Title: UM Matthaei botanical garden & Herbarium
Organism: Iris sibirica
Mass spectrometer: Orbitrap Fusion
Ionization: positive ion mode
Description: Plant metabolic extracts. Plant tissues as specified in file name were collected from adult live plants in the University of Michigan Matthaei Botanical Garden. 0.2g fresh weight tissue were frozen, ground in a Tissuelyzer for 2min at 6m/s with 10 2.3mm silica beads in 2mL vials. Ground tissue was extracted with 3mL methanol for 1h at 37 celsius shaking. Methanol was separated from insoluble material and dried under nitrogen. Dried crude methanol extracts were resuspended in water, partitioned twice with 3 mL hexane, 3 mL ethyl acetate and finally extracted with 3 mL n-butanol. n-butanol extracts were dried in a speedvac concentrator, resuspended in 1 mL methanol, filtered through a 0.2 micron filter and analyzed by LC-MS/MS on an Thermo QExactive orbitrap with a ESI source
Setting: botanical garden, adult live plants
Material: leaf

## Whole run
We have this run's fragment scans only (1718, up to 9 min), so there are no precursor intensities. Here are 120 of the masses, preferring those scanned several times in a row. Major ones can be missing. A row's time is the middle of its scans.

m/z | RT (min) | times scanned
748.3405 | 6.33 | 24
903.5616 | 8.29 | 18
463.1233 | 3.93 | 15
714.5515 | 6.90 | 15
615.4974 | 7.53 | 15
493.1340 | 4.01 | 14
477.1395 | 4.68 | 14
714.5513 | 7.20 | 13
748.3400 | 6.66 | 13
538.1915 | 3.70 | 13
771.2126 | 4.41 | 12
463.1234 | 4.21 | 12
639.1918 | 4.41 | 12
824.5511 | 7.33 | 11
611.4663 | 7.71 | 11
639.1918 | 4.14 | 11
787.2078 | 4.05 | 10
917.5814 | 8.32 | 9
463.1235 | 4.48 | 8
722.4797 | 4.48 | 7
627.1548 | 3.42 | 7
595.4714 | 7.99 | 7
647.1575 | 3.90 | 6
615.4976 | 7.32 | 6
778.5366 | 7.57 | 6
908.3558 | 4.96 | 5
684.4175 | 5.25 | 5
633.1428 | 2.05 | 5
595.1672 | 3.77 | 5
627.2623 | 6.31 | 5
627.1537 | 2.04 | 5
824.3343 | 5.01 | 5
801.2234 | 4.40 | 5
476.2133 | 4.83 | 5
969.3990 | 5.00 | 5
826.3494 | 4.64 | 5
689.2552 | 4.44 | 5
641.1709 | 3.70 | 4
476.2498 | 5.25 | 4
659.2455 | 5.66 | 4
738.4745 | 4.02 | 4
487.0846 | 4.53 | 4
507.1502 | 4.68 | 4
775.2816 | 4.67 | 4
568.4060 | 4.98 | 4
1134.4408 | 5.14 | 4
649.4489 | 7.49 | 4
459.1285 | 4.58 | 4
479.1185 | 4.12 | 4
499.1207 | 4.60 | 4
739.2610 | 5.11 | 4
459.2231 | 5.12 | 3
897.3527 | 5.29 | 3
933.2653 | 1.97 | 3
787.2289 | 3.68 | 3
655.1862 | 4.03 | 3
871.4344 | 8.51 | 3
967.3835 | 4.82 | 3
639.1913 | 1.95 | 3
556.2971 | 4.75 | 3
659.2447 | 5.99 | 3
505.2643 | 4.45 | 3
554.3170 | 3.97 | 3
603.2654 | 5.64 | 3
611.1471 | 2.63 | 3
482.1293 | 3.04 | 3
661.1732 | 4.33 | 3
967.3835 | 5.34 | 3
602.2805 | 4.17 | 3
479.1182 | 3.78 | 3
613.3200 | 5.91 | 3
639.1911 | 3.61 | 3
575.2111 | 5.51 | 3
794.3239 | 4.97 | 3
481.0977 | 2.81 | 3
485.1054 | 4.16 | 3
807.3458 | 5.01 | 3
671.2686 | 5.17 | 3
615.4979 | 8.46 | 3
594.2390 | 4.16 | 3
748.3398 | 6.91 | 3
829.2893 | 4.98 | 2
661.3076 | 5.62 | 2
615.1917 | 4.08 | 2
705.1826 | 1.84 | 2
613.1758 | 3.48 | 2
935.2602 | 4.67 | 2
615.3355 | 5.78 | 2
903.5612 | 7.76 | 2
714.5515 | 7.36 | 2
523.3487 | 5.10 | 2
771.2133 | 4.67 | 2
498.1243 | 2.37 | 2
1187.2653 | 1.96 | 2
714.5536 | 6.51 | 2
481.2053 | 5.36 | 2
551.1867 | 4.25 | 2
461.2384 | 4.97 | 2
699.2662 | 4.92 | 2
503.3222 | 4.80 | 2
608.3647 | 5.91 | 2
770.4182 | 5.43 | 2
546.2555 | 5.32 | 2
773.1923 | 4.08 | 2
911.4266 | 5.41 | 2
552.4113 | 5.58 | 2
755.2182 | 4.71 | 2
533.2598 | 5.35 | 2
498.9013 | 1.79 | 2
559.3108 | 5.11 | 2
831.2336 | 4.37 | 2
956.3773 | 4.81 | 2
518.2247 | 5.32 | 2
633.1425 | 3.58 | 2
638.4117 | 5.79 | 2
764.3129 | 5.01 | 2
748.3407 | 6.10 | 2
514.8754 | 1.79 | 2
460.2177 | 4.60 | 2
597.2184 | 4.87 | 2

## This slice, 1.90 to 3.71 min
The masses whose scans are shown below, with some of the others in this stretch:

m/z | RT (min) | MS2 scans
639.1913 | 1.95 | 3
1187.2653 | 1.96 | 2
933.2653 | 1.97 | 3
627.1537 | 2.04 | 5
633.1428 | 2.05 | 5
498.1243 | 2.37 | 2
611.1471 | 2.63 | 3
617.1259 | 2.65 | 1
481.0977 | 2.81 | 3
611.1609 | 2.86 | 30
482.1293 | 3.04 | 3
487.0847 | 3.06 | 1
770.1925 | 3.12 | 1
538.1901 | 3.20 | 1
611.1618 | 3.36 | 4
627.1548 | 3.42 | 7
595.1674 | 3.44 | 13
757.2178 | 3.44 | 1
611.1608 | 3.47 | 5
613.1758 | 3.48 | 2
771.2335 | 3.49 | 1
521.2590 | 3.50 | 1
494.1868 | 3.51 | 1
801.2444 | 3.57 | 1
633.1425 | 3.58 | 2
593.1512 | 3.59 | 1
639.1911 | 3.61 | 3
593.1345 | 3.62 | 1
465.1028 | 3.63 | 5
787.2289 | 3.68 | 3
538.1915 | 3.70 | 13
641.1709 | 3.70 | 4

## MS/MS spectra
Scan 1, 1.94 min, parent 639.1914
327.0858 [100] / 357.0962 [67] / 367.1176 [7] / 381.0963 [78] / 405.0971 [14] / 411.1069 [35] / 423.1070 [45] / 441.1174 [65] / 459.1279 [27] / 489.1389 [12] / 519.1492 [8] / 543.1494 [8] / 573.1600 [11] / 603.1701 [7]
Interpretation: C29H35O16+; most likely C29H34O16 as [M+H]+. No structure assigned. Likely class: Flavonoids.
Annotated peaks:
603.1701 C29H31O14+ (loss of 2 H2O)
573.1600 C28H29O13+
543.1494 C27H27O12+
519.1492 C25H27O12+
489.1389 C24H25O11+
459.1279 C23H23O10+
441.1174 C23H21O9+
411.1069 C22H19O8+
381.0963 C21H17O7+
367.1176 C21H19O6+
357.0962 C19H17O7+
327.0858 C18H15O6+

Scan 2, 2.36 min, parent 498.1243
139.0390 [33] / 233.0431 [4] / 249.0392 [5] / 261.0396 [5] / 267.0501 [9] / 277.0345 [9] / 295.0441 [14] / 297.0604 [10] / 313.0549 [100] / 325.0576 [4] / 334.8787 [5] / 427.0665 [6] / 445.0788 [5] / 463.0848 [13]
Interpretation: C21H24NO13+; most likely C21H20O13 as [M+NH4]+. No structure assigned. Likely class: Flavonoids.
Structure candidates for C21H20O13 [M+NH4]+, most likely first:
O=C1OC(C(O)CO)C2(O)Oc3cc(O)c4c(c3C12O)OC(c1cc(O)c(O)c(O)c1)C(O)C4, p=49%
O=C1OC(C(O)COc2c(O)cc(O)c3c2OC(c2cc(O)c(O)c(O)c2)C(O)C3)C(O)=C1O, p=9%
none of these, p=42%
Annotated peaks:
427.0665 C21H15O10+
313.0549 C13H13O9+
297.0604 C13H13O8+
295.0441 C13H11O8+
277.0345 C13H9O7+
267.0501 C12H11O7+
261.0396 C13H9O6+
249.0392 C12H9O6+
139.0390 C7H7O3+

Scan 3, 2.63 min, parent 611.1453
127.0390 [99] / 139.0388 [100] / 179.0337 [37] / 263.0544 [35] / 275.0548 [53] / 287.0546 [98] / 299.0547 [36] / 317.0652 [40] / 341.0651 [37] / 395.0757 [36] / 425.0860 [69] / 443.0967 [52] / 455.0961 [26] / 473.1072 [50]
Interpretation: Low-mass fragments fit 139.0388 C7H7O3+, 127.0390 C6H7O3+. Formula candidates: C27H33O12P2+, score 0.28.

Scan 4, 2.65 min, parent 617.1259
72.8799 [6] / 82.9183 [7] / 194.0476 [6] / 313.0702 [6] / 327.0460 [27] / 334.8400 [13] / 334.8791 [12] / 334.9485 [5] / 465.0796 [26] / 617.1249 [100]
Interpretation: Ion formula probably C30H26NaO13+. This scan alone may not settle the call.

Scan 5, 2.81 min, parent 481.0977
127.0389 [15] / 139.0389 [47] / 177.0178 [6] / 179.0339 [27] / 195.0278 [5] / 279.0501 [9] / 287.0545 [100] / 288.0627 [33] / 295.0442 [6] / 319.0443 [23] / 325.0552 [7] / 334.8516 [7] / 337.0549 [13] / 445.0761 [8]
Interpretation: The ion is C21H21O13+. Likely class: Flavonoids.
Annotated peaks:
445.0761 C21H17O11+ (loss of 2 H2O)
337.0549 C15H13O9+
325.0552 C14H13O9+
319.0443 C15H11O8+
295.0442 C13H11O8+
288.0627 C15H12O6+•
287.0545 C15H11O6+
279.0501 C13H11O7+
195.0278 C9H7O5+
179.0339 C9H7O4+
177.0178 C9H5O4+
139.0389 C7H7O3+
127.0389 C6H7O3+

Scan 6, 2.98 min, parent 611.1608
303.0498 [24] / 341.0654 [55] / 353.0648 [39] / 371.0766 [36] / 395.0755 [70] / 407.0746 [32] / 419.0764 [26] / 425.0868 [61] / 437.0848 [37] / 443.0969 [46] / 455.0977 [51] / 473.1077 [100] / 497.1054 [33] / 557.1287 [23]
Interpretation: The ion is C27H31O16+.
Annotated peaks:
557.1287 C27H25O13+ (loss of 3 H2O)
473.1077 C23H21O11+
443.0969 C22H19O10+
371.0766 C19H15O8+
353.0648 C19H13O7+
341.0654 C18H13O7+
303.0498 C15H11O7+

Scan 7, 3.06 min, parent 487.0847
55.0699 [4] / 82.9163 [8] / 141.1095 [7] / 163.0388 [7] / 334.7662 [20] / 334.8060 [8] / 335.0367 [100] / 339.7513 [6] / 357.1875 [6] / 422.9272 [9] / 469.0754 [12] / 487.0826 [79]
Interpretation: The ion is C21H20NaO12+.
Annotated peaks:
487.0826 precursor
469.0754 C21H18NaO11+ (loss of H2O)
335.0367 C13H12NaO9+
163.0388 C9H7O3+

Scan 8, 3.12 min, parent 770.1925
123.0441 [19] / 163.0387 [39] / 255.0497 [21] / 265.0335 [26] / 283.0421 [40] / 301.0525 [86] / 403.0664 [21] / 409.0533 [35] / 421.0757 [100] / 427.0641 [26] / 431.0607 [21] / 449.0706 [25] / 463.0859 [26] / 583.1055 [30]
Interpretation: Ion formula probably C36H36NO18+.
Annotated peaks:
463.0859 C21H19O12+
449.0706 C20H17O12+
431.0607 C20H15O11+
421.0757 C19H17O11+
403.0664 C19H15O10+
265.0335 C12H9O7+
255.0497 C11H11O7+
163.0387 C9H7O3+
123.0441 C7H7O2+

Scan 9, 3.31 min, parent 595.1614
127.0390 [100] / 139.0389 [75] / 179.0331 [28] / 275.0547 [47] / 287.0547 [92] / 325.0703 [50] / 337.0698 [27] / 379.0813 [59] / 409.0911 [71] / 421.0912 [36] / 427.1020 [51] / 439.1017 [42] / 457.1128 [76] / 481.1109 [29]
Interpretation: Ion formula probably C25H32NaO15+. This scan alone may not settle the call.
Structure candidates for C25H32O15 [M+Na]+, most likely first:
COc1cc(-c2c(C)cc(OC3OC(CO)C(O)C(O)C3O)cc2OC2OC(CO)C(O)C(O)C2O)oc(=O)c1, p=20%
none of these, p=80%
Annotated peaks:
457.1128 C23H21O10+
439.1017 C23H19O9+
427.1020 C22H19O9+
421.0912 C23H17O8+
409.0911 C22H17O8+
325.0703 C18H13O6+
287.0547 C15H11O6+
275.0547 C14H11O6+
179.0331 C9H7O4+
139.0389 C7H7O3+
127.0390 C6H7O3+

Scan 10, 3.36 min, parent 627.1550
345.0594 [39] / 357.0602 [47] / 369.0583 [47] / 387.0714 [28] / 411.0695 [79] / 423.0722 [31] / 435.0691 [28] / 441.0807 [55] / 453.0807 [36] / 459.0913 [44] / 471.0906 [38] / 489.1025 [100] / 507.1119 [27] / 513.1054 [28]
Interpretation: Tentatively O=c1cc(-c2cc(O)c(O)c(O)c2)oc2c(C3OC(CO)C(O)C(O)C3O)c(O)c(C3OC(CO)C(O)C(O)C3O)c(O)c12 or a related isomer (C27H30O17, [M+H]+).

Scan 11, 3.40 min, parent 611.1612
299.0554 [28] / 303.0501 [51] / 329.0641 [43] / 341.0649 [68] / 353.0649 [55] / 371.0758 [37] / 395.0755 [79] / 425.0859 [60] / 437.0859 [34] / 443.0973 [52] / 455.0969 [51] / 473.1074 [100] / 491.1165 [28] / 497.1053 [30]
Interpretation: The ion is C27H31O16+.

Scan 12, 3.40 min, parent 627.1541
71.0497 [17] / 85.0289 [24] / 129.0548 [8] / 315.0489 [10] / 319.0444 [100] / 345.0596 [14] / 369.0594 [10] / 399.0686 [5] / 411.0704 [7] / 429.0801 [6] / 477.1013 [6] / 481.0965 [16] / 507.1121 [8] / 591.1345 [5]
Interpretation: Tentatively CC1OC(Oc2c(-c3cc(O)c(O)c(O)c3)oc3cc(OC4OC(CO)C(O)C(O)C4O)cc(O)c3c2=O)C(O)C(O)C1O or a related isomer (C27H30O17, [M+H]+). Likely class: Flavonoids.
Annotated peaks:
591.1345 C27H27O15+ (loss of 2 H2O)
507.1121 C23H23O13+
481.0965 C21H21O13+
477.1013 C22H21O12+
369.0594 C19H13O8+
345.0596 C17H13O8+
319.0444 C15H11O8+
129.0548 C6H9O3+
85.0289 C4H5O2+
71.0497 C4H7O+

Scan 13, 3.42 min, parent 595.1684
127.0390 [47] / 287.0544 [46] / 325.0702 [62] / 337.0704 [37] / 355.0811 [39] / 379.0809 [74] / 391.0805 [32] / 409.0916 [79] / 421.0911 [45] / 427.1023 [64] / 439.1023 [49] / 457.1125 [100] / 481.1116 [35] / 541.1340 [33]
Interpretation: Low-mass fragments fit 127.0390 C6H7O3+.

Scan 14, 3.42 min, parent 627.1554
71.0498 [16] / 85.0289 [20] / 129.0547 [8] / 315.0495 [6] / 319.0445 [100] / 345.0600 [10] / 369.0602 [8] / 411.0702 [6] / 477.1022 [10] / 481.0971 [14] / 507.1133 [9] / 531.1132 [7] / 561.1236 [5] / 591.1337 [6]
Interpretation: Tentatively CC1OC(Oc2c(-c3cc(O)c(O)c(O)c3)oc3cc(OC4OC(CO)C(O)C(O)C4O)cc(O)c3c2=O)C(O)C(O)C1O or a related isomer (C27H30O17, [M+H]+). Likely class: Flavonoids.
Annotated peaks:
591.1337 C27H27O15+ (loss of 2 H2O)
561.1236 C26H25O14+
531.1132 C25H23O13+
507.1133 C23H23O13+
481.0971 C21H21O13+
477.1022 C22H21O12+
369.0602 C19H13O8+
345.0600 C17H13O8+
319.0445 C15H11O8+
315.0495 C16H11O7+
129.0547 C6H9O3+
85.0289 C4H5O2+
71.0498 C4H7O+

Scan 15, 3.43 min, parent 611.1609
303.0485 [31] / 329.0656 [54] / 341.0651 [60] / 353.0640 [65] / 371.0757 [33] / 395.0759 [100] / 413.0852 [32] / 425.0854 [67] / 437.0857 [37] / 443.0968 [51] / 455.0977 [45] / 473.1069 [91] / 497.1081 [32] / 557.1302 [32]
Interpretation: The ion is C27H31O16+.
Annotated peaks:
557.1302 C27H25O13+ (loss of 3 H2O)
497.1081 C25H21O11+
473.1069 C23H21O11+
443.0968 C22H19O10+
371.0757 C19H15O8+
341.0651 C18H13O7+
329.0656 C17H13O7+

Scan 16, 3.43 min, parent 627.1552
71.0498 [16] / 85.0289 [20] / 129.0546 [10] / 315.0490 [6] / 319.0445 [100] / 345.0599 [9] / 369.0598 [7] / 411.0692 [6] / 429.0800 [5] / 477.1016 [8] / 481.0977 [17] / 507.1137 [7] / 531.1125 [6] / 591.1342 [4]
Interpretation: Tentatively CC1OC(Oc2c(-c3cc(O)c(O)c(O)c3)oc3cc(OC4OC(CO)C(O)C(O)C4O)cc(O)c3c2=O)C(O)C(O)C1O or a related isomer (C27H30O17, [M+H]+). Likely class: Flavonoids.
Annotated peaks:
591.1342 C27H27O15+ (loss of 2 H2O)
531.1125 C25H23O13+
507.1137 C23H23O13+
481.0977 C21H21O13+
477.1016 C22H21O12+
369.0598 C19H13O8+
345.0599 C17H13O8+
319.0445 C15H11O8+
315.0490 C16H11O7+
129.0546 C6H9O3+
85.0289 C4H5O2+
71.0498 C4H7O+

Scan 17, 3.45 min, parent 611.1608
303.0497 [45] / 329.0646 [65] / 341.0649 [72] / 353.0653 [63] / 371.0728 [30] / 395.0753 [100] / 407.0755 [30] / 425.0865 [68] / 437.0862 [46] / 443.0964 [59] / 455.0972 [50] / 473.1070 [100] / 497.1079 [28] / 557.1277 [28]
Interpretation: The ion is C27H31O16+.
Annotated peaks:
557.1277 C27H25O13+ (loss of 3 H2O)
497.1079 C25H21O11+
473.1070 C23H21O11+
443.0964 C22H19O10+
353.0653 C19H13O7+
341.0649 C18H13O7+
303.0497 C15H11O7+

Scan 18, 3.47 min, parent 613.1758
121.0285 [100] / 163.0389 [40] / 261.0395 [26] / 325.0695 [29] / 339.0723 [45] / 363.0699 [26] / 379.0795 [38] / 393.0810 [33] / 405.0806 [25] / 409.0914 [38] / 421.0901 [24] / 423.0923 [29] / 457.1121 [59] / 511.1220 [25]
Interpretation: Tentatively O=C(CC(=O)c1c(O)c(C2OC(CO)C(O)C(O)C2O)c(O)c(C2OC(CO)C(O)C(O)C2O)c1O)c1ccc(O)cc1 or a related isomer (C27H32O16, [M+H]+).
Structure candidates for C27H32O16 [M+H]+, most likely first:
O=C(CC(=O)c1c(O)c(C2OC(CO)C(O)C(O)C2O)c(O)c(C2OC(CO)C(O)C(O)C2O)c1O)c1ccc(O)cc1, p=41%
O=C1CC(O)(c2ccc(O)cc2)Oc2c1c(O)c(C1OC(CO)C(O)C(O)C1O)c(O)c2C1OC(CO)C(O)C(O)C1O, p=14%
none of these, p=45%
Annotated peaks:
511.1220 C26H23O11+
423.0923 C19H19O11+
405.0806 C19H17O10+
393.0810 C18H17O10+
261.0395 C13H9O6+
163.0389 C9H7O3+
121.0285 C7H5O2+

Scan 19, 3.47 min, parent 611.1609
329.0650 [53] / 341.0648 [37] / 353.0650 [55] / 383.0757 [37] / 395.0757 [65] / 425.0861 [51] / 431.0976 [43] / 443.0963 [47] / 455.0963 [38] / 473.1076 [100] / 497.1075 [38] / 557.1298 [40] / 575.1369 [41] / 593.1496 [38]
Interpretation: The ion is C27H31O16+.
Annotated peaks:
593.1496 C27H29O15+ (loss of H2O)
557.1298 C27H25O13+ (loss of 3 H2O)
497.1075 C25H21O11+
473.1076 C23H21O11+
443.0963 C22H19O10+
431.0976 C21H19O10+
383.0757 C20H15O8+
353.0650 C19H13O7+
341.0648 C18H13O7+
329.0650 C17H13O7+

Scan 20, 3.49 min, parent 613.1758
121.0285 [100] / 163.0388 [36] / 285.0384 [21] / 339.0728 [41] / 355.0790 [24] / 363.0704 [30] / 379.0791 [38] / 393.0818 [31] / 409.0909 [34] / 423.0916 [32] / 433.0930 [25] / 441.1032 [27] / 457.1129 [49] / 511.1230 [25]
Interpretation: Tentatively O=C(CC(=O)c1c(O)c(C2OC(CO)C(O)C(O)C2O)c(O)c(C2OC(CO)C(O)C(O)C2O)c1O)c1ccc(O)cc1 or a related isomer (C27H32O16, [M+H]+).

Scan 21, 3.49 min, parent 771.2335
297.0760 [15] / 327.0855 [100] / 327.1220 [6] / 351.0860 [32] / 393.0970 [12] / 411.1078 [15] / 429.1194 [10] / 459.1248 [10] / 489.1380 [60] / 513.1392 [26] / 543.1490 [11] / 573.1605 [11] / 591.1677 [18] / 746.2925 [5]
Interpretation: C34H43O20+; most likely C34H42O20 as [M+H]+. No structure assigned.
Annotated peaks:
573.1605 C28H29O13+
543.1490 C27H27O12+
513.1392 C26H25O11+
489.1380 C24H25O11+
411.1078 C22H19O8+
393.0970 C22H17O7+
351.0860 C20H15O6+
327.1220 C19H19O5+
327.0855 C18H15O6+
297.0760 C17H13O5+

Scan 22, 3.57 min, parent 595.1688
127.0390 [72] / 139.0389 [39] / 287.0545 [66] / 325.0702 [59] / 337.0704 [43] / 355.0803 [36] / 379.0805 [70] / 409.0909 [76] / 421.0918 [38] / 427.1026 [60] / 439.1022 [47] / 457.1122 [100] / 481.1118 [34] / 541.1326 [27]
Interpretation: Low-mass fragments fit 139.0389 C7H7O3+, 127.0390 C6H7O3+. Formula candidates: C28H27N4O11+, score 0.10.

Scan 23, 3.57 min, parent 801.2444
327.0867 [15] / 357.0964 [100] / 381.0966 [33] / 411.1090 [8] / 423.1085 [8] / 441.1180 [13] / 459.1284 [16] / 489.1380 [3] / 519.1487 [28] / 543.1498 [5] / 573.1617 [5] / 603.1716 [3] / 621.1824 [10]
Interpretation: C35H45O21+; most likely C35H44O21 as [M+H]+. No structure assigned.
Annotated peaks:
621.1824 C29H33O15+
573.1617 C28H29O13+
543.1498 C27H27O12+
519.1487 C25H27O12+
459.1284 C23H23O10+
441.1180 C23H21O9+
423.1085 C23H19O8+
381.0966 C21H17O7+
357.0964 C19H17O7+
327.0867 C18H15O6+

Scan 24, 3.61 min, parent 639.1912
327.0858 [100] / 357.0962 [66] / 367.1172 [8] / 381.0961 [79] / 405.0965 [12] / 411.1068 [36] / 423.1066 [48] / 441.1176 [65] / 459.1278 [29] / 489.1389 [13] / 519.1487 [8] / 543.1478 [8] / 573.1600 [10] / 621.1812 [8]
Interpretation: C29H35O16+; most likely C29H34O16 as [M+H]+. No structure assigned.
Annotated peaks:
621.1812 C29H33O15+ (loss of H2O)
573.1600 C28H29O13+
519.1487 C25H27O12+
489.1389 C24H25O11+
459.1278 C23H23O10+
441.1176 C23H21O9+
411.1068 C22H19O8+
381.0961 C21H17O7+
367.1172 C21H19O6+
357.0962 C19H17O7+
327.0858 C18H15O6+

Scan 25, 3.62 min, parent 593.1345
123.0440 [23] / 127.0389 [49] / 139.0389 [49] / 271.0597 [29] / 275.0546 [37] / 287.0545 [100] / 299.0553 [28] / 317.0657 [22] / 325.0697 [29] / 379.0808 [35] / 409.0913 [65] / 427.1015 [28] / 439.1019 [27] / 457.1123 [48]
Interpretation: Low-mass fragments fit 139.0389 C7H7O3+, 127.0389 C6H7O3+, 123.0440 C7H7O2+.

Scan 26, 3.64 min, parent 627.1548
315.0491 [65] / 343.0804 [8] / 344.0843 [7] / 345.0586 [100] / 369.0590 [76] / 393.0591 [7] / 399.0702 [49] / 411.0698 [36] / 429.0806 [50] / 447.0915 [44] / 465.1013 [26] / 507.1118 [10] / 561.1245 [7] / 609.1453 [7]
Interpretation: C27H31O17+; most likely C27H30O17 as [M+H]+. No structure assigned.

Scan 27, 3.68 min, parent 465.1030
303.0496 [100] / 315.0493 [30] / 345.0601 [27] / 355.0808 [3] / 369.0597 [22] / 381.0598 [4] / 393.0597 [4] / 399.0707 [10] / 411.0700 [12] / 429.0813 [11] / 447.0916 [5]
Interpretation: The ion is C21H21O12+. Likely class: Flavonoids.
Annotated peaks:
447.0916 C21H19O11+ (loss of H2O)
429.0813 C21H17O10+ (loss of 2 H2O)
411.0700 C21H15O9+ (loss of 3 H2O)
399.0707 C20H15O9+
369.0597 C19H13O8+
345.0601 C17H13O8+
315.0493 C16H11O7+
303.0496 C15H11O7+

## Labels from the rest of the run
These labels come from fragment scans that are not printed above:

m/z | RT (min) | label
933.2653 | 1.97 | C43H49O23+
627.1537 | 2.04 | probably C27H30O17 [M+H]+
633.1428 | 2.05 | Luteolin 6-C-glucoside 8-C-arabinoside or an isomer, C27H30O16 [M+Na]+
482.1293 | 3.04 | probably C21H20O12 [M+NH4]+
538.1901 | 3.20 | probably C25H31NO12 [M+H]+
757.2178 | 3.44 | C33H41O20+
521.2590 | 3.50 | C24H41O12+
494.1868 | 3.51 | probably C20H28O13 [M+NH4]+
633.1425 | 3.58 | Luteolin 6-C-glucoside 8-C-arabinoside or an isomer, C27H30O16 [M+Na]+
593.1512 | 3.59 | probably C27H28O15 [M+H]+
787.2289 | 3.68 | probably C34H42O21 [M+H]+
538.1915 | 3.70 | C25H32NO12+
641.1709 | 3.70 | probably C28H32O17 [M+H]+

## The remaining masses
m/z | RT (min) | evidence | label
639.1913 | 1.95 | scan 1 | probably C29H34O16 [M+H]+
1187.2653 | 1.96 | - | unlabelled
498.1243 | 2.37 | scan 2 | probably C21H20O13 [M+NH4]+
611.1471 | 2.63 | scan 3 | unlabelled
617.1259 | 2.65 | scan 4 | tentatively C30H26NaO13+
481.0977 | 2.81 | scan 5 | C21H21O13+
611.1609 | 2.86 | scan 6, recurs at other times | C27H31O16+ (perhaps background, or a peak's tail)
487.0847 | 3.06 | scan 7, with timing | probably [M+Na]+ of the molecule that gives 482.1293 (C21H20O12)
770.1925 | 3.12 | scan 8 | tentatively C36H36NO18+
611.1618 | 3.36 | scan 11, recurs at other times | probably C27H31O16+ (perhaps background, or a peak's tail)
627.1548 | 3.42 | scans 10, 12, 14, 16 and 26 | tentatively O=c1cc(-c2cc(O)c(O)c(O)c2)oc2c(C3OC(CO)C(O)C(O)C3O)c(O)c(C3OC(CO)C(O)C(O)C3O)c(O)c12 or an isomer, C27H30O17 [M+H]+
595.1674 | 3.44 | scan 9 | tentatively C25H32NaO15+
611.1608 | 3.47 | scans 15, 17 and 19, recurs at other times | C27H31O16+ (perhaps background, or a peak's tail)
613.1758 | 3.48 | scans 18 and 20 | tentatively O=C(CC(=O)c1c(O)c(C2OC(CO)C(O)C(O)C2O)c(O)c(C2OC(CO)C(O)C(O)C2O)c1O)c1ccc(O)cc1 or an isomer, C27H32O16 [M+H]+
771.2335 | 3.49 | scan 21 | probably C34H42O20 [M+H]+
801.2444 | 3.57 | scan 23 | probably C35H44O21 [M+H]+
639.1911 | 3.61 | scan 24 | probably C29H34O16 [M+H]+
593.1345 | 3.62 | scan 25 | unlabelled
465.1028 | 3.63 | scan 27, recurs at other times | C21H21O12+ (perhaps background, or a peak's tail)

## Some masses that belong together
- At 3.04 min, 2 masses probably come from one molecule, C21H20O12: 482.1293 [M+NH4]+ and 487.0847 [M+Na]+.